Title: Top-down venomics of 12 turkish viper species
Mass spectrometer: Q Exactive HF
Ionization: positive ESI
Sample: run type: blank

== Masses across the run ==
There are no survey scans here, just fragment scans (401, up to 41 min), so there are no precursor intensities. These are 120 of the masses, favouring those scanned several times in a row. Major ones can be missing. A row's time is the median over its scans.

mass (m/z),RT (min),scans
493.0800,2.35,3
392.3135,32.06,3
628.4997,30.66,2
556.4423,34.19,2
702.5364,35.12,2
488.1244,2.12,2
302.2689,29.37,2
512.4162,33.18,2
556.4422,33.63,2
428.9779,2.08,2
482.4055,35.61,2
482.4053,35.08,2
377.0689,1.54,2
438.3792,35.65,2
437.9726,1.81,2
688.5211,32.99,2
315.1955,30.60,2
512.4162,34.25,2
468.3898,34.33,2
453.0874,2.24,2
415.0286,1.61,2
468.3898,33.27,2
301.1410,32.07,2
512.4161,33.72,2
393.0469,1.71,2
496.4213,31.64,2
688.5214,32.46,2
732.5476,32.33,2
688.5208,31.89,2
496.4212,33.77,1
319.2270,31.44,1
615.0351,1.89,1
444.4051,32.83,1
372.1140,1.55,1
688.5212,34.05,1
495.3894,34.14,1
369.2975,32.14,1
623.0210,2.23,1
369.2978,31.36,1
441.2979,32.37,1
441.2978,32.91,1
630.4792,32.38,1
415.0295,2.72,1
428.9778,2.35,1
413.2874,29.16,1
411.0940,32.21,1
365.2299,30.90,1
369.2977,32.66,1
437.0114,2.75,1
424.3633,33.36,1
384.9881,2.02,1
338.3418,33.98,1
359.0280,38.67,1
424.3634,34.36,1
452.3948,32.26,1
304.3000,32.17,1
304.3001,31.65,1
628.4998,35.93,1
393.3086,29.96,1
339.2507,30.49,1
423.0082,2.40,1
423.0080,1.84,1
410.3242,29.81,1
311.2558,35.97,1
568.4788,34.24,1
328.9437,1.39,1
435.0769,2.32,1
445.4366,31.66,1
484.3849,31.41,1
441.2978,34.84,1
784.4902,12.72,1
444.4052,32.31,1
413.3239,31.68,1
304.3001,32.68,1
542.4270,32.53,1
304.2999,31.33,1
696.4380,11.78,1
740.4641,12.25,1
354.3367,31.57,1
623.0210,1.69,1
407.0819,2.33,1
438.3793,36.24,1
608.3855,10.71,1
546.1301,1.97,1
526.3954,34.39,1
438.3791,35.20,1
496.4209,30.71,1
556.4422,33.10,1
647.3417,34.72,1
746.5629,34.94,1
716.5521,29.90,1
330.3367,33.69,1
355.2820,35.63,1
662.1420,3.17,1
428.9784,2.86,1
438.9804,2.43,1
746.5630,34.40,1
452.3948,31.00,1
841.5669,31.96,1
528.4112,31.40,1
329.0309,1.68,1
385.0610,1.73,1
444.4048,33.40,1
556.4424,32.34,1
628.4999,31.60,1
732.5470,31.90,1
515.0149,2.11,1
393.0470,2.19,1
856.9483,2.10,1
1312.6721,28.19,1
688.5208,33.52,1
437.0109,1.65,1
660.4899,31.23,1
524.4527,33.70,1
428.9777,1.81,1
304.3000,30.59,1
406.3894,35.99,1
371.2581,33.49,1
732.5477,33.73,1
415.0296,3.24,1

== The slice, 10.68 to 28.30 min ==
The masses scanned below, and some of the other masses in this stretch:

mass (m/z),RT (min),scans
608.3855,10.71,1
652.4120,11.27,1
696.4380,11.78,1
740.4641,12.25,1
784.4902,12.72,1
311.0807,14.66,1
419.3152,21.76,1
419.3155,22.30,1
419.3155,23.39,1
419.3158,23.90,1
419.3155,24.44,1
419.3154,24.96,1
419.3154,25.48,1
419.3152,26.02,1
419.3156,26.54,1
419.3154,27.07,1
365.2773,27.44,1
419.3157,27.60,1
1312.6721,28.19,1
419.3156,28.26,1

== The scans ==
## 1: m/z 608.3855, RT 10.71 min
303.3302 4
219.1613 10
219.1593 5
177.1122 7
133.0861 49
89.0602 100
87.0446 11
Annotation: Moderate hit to HO-PEG13-OH, OCCOCCOCCOCCOCCOCCOCCOCCOCCOCCOCCOCCOCCO; C26H54O14 as [M+NH4]+. The formula is firmer than the structure.
Peak formulas, by exact mass:
89.0602 = C4H9O2+
87.0446 = C4H7O2+

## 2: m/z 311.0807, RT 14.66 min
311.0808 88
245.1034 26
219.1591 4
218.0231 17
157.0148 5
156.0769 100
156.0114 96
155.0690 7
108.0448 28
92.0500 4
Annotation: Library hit: Sulfadimethoxine; C12H14N4O4S; [M+H]+; COc1cc(NS(=O)(=O)c2ccc(N)cc2)nc(OC)n1. Could also be Sulfadoxine (COc1ncnc(NS(=O)(=O)c2ccc(N)cc2)c1OC). Compound class: Benzene and substituted derivatives.
Peak formulas, by exact mass:
311.0808 = C12H15N4O4S+ precursor
245.1034 = C12H13N4O2+
218.0231 = C6H8N3O4S+
156.0769 = C6H10N3O2+
156.0114 = C6H6NO2S+
108.0448 = C6H6NO+
92.0500 = C6H6N+

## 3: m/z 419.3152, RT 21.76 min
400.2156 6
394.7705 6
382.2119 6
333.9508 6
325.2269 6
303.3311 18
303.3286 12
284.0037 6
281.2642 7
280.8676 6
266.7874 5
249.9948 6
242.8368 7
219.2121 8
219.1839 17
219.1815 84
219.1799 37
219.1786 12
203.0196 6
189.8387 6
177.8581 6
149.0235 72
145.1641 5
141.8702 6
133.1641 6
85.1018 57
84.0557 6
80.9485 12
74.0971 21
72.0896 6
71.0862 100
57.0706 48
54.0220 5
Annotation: Likely formula C26H42O4 ([M+H]+, ion C26H43O4+). (p = 0.98). Likely class: Benzene and substituted derivatives.
Peak formulas, by exact mass:
219.2121 = C16H27+
149.0235 = C8H5O3+
85.1018 = C6H13+
71.0862 = C5H11+
57.0706 = C4H9+
Chance of each structure for C26H42O4 [M+H]+:
Maxacalcitol, C=C1C(=CC=C2CCCC3(C)C2CCC3C(C)OCCC(C)(C)O)CC(O)CC1O 0.34
Diisononyl phthalate, CC(C)CCCCCCOC(=O)c1ccccc1C(=O)OCCCCCCC(C)C 0.12
Octyl decyl phthalate, CCCCCCCCCCOC(=O)c1ccccc1C(=O)OCCCCCCCC 0.10
Dinonyl phthalate, CCCCCCCCCOC(=O)c1ccccc1C(=O)OCCCCCCCCC 0.04
Bis(3,5,5-trimethylhexyl) phthalate, CC(CCOC(=O)c1ccccc1C(=O)OCCC(C)CC(C)(C)C)CC(C)(C)C 0.04
something else 0.36

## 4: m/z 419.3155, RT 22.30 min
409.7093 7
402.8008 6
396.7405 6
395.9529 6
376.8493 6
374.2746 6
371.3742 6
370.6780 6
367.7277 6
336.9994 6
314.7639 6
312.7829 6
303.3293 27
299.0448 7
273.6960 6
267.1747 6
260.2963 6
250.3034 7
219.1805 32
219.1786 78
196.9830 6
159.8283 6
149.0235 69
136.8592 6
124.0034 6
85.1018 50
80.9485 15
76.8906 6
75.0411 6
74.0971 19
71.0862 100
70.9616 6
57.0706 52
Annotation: Likely formula C26H42O4 ([M+H]+, ion C26H43O4+). (p = 0.99). Likely class: Benzene and substituted derivatives.
Peak formulas, by exact mass:
149.0235 = C8H5O3+
85.1018 = C6H13+
71.0862 = C5H11+
57.0706 = C4H9+
Chance of each structure for C26H42O4 [M+H]+:
Maxacalcitol, C=C1C(=CC=C2CCCC3(C)C2CCC3C(C)OCCC(C)(C)O)CC(O)CC1O 0.34
Diisononyl phthalate, CC(C)CCCCCCOC(=O)c1ccccc1C(=O)OCCCCCCC(C)C 0.13
Octyl decyl phthalate, CCCCCCCCCCOC(=O)c1ccccc1C(=O)OCCCCCCCC 0.10
Dinonyl phthalate, CCCCCCCCCOC(=O)c1ccccc1C(=O)OCCCCCCCCC 0.04
bis(4,5,5-trimethylhexyl) benzene-1,2-dicarboxylate, CC(CCCOC(=O)c1ccccc1C(=O)OCCCC(C)C(C)(C)C)C(C)(C)C 0.03
something else 0.36

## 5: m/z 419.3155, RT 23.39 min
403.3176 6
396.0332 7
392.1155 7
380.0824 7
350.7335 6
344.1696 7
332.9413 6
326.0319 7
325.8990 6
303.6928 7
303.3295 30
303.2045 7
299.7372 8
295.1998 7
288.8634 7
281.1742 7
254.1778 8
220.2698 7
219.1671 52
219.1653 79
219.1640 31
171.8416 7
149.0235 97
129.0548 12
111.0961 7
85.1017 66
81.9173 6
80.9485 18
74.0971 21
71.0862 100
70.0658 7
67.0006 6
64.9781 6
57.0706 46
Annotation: Likely formula C26H42O4 ([M+H]+, ion C26H43O4+). (p = 0.98). Likely class: Benzene and substituted derivatives.
Peak formulas, by exact mass:
149.0235 = C8H5O3+
129.0548 = C6H9O3+
85.1017 = C6H13+
71.0862 = C5H11+
57.0706 = C4H9+
Chance of each structure for C26H42O4 [M+H]+:
Maxacalcitol, C=C1C(=CC=C2CCCC3(C)C2CCC3C(C)OCCC(C)(C)O)CC(O)CC1O 0.34
Diisononyl phthalate, CC(C)CCCCCCOC(=O)c1ccccc1C(=O)OCCCCCCC(C)C 0.12
Octyl decyl phthalate, CCCCCCCCCCOC(=O)c1ccccc1C(=O)OCCCCCCCC 0.10
Dinonyl phthalate, CCCCCCCCCOC(=O)c1ccccc1C(=O)OCCCCCCCCC 0.04
something else 0.40

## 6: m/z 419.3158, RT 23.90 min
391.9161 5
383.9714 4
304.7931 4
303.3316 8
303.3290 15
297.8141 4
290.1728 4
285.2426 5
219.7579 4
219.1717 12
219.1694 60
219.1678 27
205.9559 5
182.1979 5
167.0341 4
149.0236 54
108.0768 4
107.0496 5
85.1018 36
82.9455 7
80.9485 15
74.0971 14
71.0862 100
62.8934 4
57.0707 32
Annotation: Likely formula C26H42O4 ([M+H]+, ion C26H43O4+). (p = 0.98). Likely class: Benzene and substituted derivatives.
Peak formulas, by exact mass:
285.2426 = C17H33O3+
167.0341 = C8H7O4+
149.0236 = C8H5O3+
107.0496 = C7H7O+
85.1018 = C6H13+
71.0862 = C5H11+
57.0707 = C4H9+
Chance of each structure for C26H42O4 [M+H]+:
Maxacalcitol, C=C1C(=CC=C2CCCC3(C)C2CCC3C(C)OCCC(C)(C)O)CC(O)CC1O 0.34
Diisononyl phthalate, CC(C)CCCCCCOC(=O)c1ccccc1C(=O)OCCCCCCC(C)C 0.08
Octyl decyl phthalate, CCCCCCCCCCOC(=O)c1ccccc1C(=O)OCCCCCCCC 0.06
bis(2,6-dimethylheptyl) benzene-1,2-dicarboxylate, CC(C)CCCC(C)COC(=O)c1ccccc1C(=O)OCC(C)CCCC(C)C 0.05
bis(4,6-dimethylheptyl) benzene-1,2-dicarboxylate, CC(C)CC(C)CCCOC(=O)c1ccccc1C(=O)OCCCC(C)CC(C)C 0.05
something else 0.42

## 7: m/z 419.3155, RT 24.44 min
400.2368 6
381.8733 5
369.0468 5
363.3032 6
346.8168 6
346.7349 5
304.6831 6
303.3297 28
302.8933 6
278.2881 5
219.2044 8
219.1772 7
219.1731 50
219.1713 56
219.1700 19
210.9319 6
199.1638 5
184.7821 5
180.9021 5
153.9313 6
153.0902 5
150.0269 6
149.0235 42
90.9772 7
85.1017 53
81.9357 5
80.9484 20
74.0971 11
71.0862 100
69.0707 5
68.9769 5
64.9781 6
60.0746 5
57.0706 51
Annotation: Tentative composition C26H43O4+. This spectrum alone may not be enough to confirm it. (p = 0.59).
Peak formulas, by exact mass:
149.0235 = C8H5O3+
85.1017 = C6H13+
71.0862 = C5H11+
69.0707 = C5H9+
57.0706 = C4H9+
Chance of each structure for C26H42O4 [M+H]+:
Diisononyl phthalate, CC(C)CCCCCCOC(=O)c1ccccc1C(=O)OCCCCCCC(C)C 0.14
Maxacalcitol, C=C1C(=CC=C2CCCC3(C)C2CCC3C(C)OCCC(C)(C)O)CC(O)CC1O 0.10
Bis(3,5,5-trimethylhexyl) phthalate, CC(CCOC(=O)c1ccccc1C(=O)OCCC(C)CC(C)(C)C)CC(C)(C)C 0.04
CC(C)CCCCCCCOC(=O)c1ccccc1C(=O)OCCCCCC(C)C 0.03
something else 0.69

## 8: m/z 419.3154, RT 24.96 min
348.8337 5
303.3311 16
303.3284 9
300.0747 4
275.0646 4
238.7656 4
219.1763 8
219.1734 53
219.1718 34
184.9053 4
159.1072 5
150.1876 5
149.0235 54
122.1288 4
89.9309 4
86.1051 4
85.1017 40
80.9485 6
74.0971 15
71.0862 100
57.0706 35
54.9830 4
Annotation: Likely formula C26H42O4 ([M+H]+, ion C26H43O4+). (p = 0.98). Likely class: Benzene and substituted derivatives.
Peak formulas, by exact mass:
149.0235 = C8H5O3+
85.1017 = C6H13+
71.0862 = C5H11+
57.0706 = C4H9+
Chance of each structure for C26H42O4 [M+H]+:
Maxacalcitol, C=C1C(=CC=C2CCCC3(C)C2CCC3C(C)OCCC(C)(C)O)CC(O)CC1O 0.34
Diisononyl phthalate, CC(C)CCCCCCOC(=O)c1ccccc1C(=O)OCCCCCCC(C)C 0.10
Octyl decyl phthalate, CCCCCCCCCCOC(=O)c1ccccc1C(=O)OCCCCCCCC 0.08
Dinonyl phthalate, CCCCCCCCCOC(=O)c1ccccc1C(=O)OCCCCCCCCC 0.04
something else 0.44

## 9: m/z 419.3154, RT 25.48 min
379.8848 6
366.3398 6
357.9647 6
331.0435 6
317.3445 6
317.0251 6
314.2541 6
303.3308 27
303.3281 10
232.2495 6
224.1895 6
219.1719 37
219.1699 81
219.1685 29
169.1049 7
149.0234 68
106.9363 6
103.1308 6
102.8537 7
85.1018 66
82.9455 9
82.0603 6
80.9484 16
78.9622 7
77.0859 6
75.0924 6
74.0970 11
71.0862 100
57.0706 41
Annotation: Likely formula C26H42O4 ([M+H]+, ion C26H43O4+). (p = 0.97). Likely class: Benzene and substituted derivatives.
Peak formulas, by exact mass:
149.0234 = C8H5O3+
85.1018 = C6H13+
71.0862 = C5H11+
57.0706 = C4H9+
Chance of each structure for C26H42O4 [M+H]+:
Maxacalcitol, C=C1C(=CC=C2CCCC3(C)C2CCC3C(C)OCCC(C)(C)O)CC(O)CC1O 0.34
Octyl decyl phthalate, CCCCCCCCCCOC(=O)c1ccccc1C(=O)OCCCCCCCC 0.11
Diisononyl phthalate, CC(C)CCCCCCOC(=O)c1ccccc1C(=O)OCCCCCCC(C)C 0.11
Dinonyl phthalate, CCCCCCCCCOC(=O)c1ccccc1C(=O)OCCCCCCCCC 0.04
bis(2-ethylheptyl) benzene-1,2-dicarboxylate, CCCCCC(CC)COC(=O)c1ccccc1C(=O)OCC(CC)CCCCC 0.03
something else 0.37

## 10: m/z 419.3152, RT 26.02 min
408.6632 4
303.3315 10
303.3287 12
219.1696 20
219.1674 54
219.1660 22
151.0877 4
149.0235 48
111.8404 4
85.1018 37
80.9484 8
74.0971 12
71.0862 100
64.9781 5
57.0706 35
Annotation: Likely formula C26H42O4 ([M+H]+, ion C26H43O4+). (p = 0.98). Likely class: Benzene and substituted derivatives.
Peak formulas, by exact mass:
149.0235 = C8H5O3+
85.1018 = C6H13+
71.0862 = C5H11+
57.0706 = C4H9+
Chance of each structure for C26H42O4 [M+H]+:
Maxacalcitol, C=C1C(=CC=C2CCCC3(C)C2CCC3C(C)OCCC(C)(C)O)CC(O)CC1O 0.34
Diisononyl phthalate, CC(C)CCCCCCOC(=O)c1ccccc1C(=O)OCCCCCCC(C)C 0.10
Octyl decyl phthalate, CCCCCCCCCCOC(=O)c1ccccc1C(=O)OCCCCCCCC 0.07
Dinonyl phthalate, CCCCCCCCCOC(=O)c1ccccc1C(=O)OCCCCCCCCC 0.04
something else 0.45

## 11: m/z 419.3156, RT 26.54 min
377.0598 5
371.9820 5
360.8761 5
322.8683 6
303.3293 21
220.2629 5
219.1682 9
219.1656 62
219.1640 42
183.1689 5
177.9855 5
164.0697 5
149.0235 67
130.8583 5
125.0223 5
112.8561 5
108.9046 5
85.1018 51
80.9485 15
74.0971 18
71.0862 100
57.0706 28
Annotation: Likely formula C26H42O4 ([M+H]+, ion C26H43O4+). (p = 0.96). Likely class: Benzene and substituted derivatives.
Peak formulas, by exact mass:
149.0235 = C8H5O3+
85.1018 = C6H13+
71.0862 = C5H11+
57.0706 = C4H9+
Chance of each structure for C26H42O4 [M+H]+:
Maxacalcitol, C=C1C(=CC=C2CCCC3(C)C2CCC3C(C)OCCC(C)(C)O)CC(O)CC1O 0.43
Diisononyl phthalate, CC(C)CCCCCCOC(=O)c1ccccc1C(=O)OCCCCCCC(C)C 0.10
Octyl decyl phthalate, CCCCCCCCCCOC(=O)c1ccccc1C(=O)OCCCCCCCC 0.09
Dinonyl phthalate, CCCCCCCCCOC(=O)c1ccccc1C(=O)OCCCCCCCCC 0.03
something else 0.35

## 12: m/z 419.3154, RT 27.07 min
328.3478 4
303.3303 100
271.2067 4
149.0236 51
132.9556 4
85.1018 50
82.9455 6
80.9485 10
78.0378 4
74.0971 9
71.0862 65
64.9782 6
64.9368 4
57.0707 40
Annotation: Likely formula C26H42O4 ([M+H]+, ion C26H43O4+). (p = 0.97). Likely class: Benzene and substituted derivatives.
Peak formulas, by exact mass:
271.2067 = C19H27O+
149.0236 = C8H5O3+
85.1018 = C6H13+
71.0862 = C5H11+
57.0707 = C4H9+
Chance of each structure for C26H42O4 [M+H]+:
Diisononyl phthalate, CC(C)CCCCCCOC(=O)c1ccccc1C(=O)OCCCCCCC(C)C 0.25
Maxacalcitol, C=C1C(=CC=C2CCCC3(C)C2CCC3C(C)OCCC(C)(C)O)CC(O)CC1O 0.18
Bis(3,5,5-trimethylhexyl) phthalate, CC(CCOC(=O)c1ccccc1C(=O)OCCC(C)CC(C)(C)C)CC(C)(C)C 0.07
CC(C)CCCCCCCOC(=O)c1ccccc1C(=O)OCCCCCC(C)C 0.05
bis(3,3,5-trimethylhexyl) benzene-1,2-dicarboxylate, CC(C)CC(C)(C)CCOC(=O)c1ccccc1C(=O)OCCC(C)(C)CC(C)C 0.03
something else 0.42

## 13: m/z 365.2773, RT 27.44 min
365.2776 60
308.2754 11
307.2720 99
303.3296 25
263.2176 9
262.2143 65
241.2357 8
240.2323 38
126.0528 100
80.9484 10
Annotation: [M+Na]+ of C19H38N2O3: Lauramidopropyl betaine, CCCCCCCCCCCC(=O)NCCC[N+](C)(C)CC(=O)[O-], or an isomer much like it. (p = 0.92). Likely class: Carboxylic acids and derivatives.
Peak formulas, by exact mass:
365.2776 = C19H38N2NaO3+ precursor
307.2720 = C17H36N2NaO+
262.2143 = C15H29NNaO+
240.2323 = C15H30NO+
126.0528 = C4H9NNaO2+

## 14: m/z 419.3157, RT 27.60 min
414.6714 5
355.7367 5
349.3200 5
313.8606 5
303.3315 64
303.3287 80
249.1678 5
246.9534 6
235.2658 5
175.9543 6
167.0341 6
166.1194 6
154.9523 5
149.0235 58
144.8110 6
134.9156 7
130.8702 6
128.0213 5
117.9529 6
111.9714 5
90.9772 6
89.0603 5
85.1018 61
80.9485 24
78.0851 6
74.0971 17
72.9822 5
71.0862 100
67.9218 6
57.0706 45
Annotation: Likely formula C26H42O4 ([M+H]+, ion C26H43O4+). (p = 0.96). Likely class: Benzene and substituted derivatives.
Peak formulas, by exact mass:
167.0341 = C8H7O4+
149.0235 = C8H5O3+
85.1018 = C6H13+
71.0862 = C5H11+
57.0706 = C4H9+
Chance of each structure for C26H42O4 [M+H]+:
Diisononyl phthalate, CC(C)CCCCCCOC(=O)c1ccccc1C(=O)OCCCCCCC(C)C 0.25
Maxacalcitol, C=C1C(=CC=C2CCCC3(C)C2CCC3C(C)OCCC(C)(C)O)CC(O)CC1O 0.18
Bis(3,5,5-trimethylhexyl) phthalate, CC(CCOC(=O)c1ccccc1C(=O)OCCC(C)CC(C)(C)C)CC(C)(C)C 0.07
CC(C)CCCCCCCOC(=O)c1ccccc1C(=O)OCCCCCC(C)C 0.05
bis(3,3,5-trimethylhexyl) benzene-1,2-dicarboxylate, CC(C)CC(C)(C)CCOC(=O)c1ccccc1C(=O)OCCC(C)(C)CC(C)C 0.03
something else 0.42

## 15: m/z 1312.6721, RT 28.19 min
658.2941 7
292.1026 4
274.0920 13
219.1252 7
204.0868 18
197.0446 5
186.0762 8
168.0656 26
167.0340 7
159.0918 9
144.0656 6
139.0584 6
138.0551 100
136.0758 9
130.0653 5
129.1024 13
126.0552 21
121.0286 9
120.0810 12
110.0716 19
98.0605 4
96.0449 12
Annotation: By mass alone: 159.0918 C10H11N2+, 144.0656 C6H10NO3+, 138.0551 C7H8NO2+, 136.0758 C8H10NO+, 129.1024 C6H13N2O+, 126.0552 C6H8NO2+, 120.0810 C8H10N+, 110.0716 C5H8N3+, 96.0449 C5H6NO+. Often a marker: 110.0716 (histidine immonium); isomers are possible. No confident formula. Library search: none.

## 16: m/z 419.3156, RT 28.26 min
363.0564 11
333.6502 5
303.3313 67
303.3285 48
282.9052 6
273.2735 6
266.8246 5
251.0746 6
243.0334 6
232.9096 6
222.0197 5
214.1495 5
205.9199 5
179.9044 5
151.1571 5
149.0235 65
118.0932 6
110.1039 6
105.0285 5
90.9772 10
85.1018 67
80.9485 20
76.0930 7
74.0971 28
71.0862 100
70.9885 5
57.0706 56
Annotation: Likely formula C26H42O4 ([M+H]+, ion C26H43O4+). (p = 0.95). Likely class: Benzene and substituted derivatives.
Peak formulas, by exact mass:
149.0235 = C8H5O3+
85.1018 = C6H13+
71.0862 = C5H11+
57.0706 = C4H9+
Chance of each structure for C26H42O4 [M+H]+:
Diisononyl phthalate, CC(C)CCCCCCOC(=O)c1ccccc1C(=O)OCCCCCCC(C)C 0.25
Maxacalcitol, C=C1C(=CC=C2CCCC3(C)C2CCC3C(C)OCCC(C)(C)O)CC(O)CC1O 0.18
Bis(3,5,5-trimethylhexyl) phthalate, CC(CCOC(=O)c1ccccc1C(=O)OCCC(C)CC(C)(C)C)CC(C)(C)C 0.07
CC(C)CCCCCCCOC(=O)c1ccccc1C(=O)OCCCCCC(C)C 0.05
bis(3,3,5-trimethylhexyl) benzene-1,2-dicarboxylate, CC(C)CC(C)(C)CCOC(=O)c1ccccc1C(=O)OCCC(C)(C)CC(C)C 0.03
something else 0.42

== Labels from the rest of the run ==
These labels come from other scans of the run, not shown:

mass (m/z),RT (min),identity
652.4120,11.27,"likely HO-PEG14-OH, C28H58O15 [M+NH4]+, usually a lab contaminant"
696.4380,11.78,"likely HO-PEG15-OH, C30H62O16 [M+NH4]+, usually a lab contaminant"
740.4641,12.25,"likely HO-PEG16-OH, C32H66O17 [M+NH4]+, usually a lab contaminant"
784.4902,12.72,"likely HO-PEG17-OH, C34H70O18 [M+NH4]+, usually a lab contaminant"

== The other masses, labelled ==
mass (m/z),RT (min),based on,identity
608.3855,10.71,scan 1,"tentatively HO-PEG13-OH or an isomer, C26H54O14 [M+NH4]+, usually a lab contaminant"
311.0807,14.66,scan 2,"putatively Sulfadimethoxine or an isomer, C12H14N4O4S [M+H]+, often an added standard"
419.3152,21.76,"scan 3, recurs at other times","probably C26H42O4 [M+H]+ (perhaps background, or a peak's tail)"
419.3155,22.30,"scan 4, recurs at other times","probably C26H42O4 [M+H]+ (perhaps background, or a peak's tail)"
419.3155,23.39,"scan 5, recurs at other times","probably C26H42O4 [M+H]+ (perhaps background, or a peak's tail)"
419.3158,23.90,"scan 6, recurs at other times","probably C26H42O4 [M+H]+ (perhaps background, or a peak's tail)"
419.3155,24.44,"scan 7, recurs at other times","tentatively C26H43O4+ (perhaps background, or a peak's tail)"
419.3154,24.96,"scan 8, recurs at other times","probably C26H42O4 [M+H]+ (perhaps background, or a peak's tail)"
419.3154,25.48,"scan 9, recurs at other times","probably C26H42O4 [M+H]+ (perhaps background, or a peak's tail)"
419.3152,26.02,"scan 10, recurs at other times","probably C26H42O4 [M+H]+ (perhaps background, or a peak's tail)"
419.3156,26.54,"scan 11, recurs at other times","probably C26H42O4 [M+H]+ (perhaps background, or a peak's tail)"
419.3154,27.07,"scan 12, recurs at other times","probably C26H42O4 [M+H]+ (perhaps background, or a peak's tail)"
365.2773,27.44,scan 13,"Lauramidopropyl betaine or an isomer, C19H38N2O3 [M+Na]+, usually a lab contaminant"
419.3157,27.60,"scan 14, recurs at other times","probably C26H42O4 [M+H]+ (perhaps background, or a peak's tail)"
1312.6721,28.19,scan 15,unassigned
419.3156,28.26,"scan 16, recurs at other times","probably C26H42O4 [M+H]+ (perhaps background, or a peak's tail)"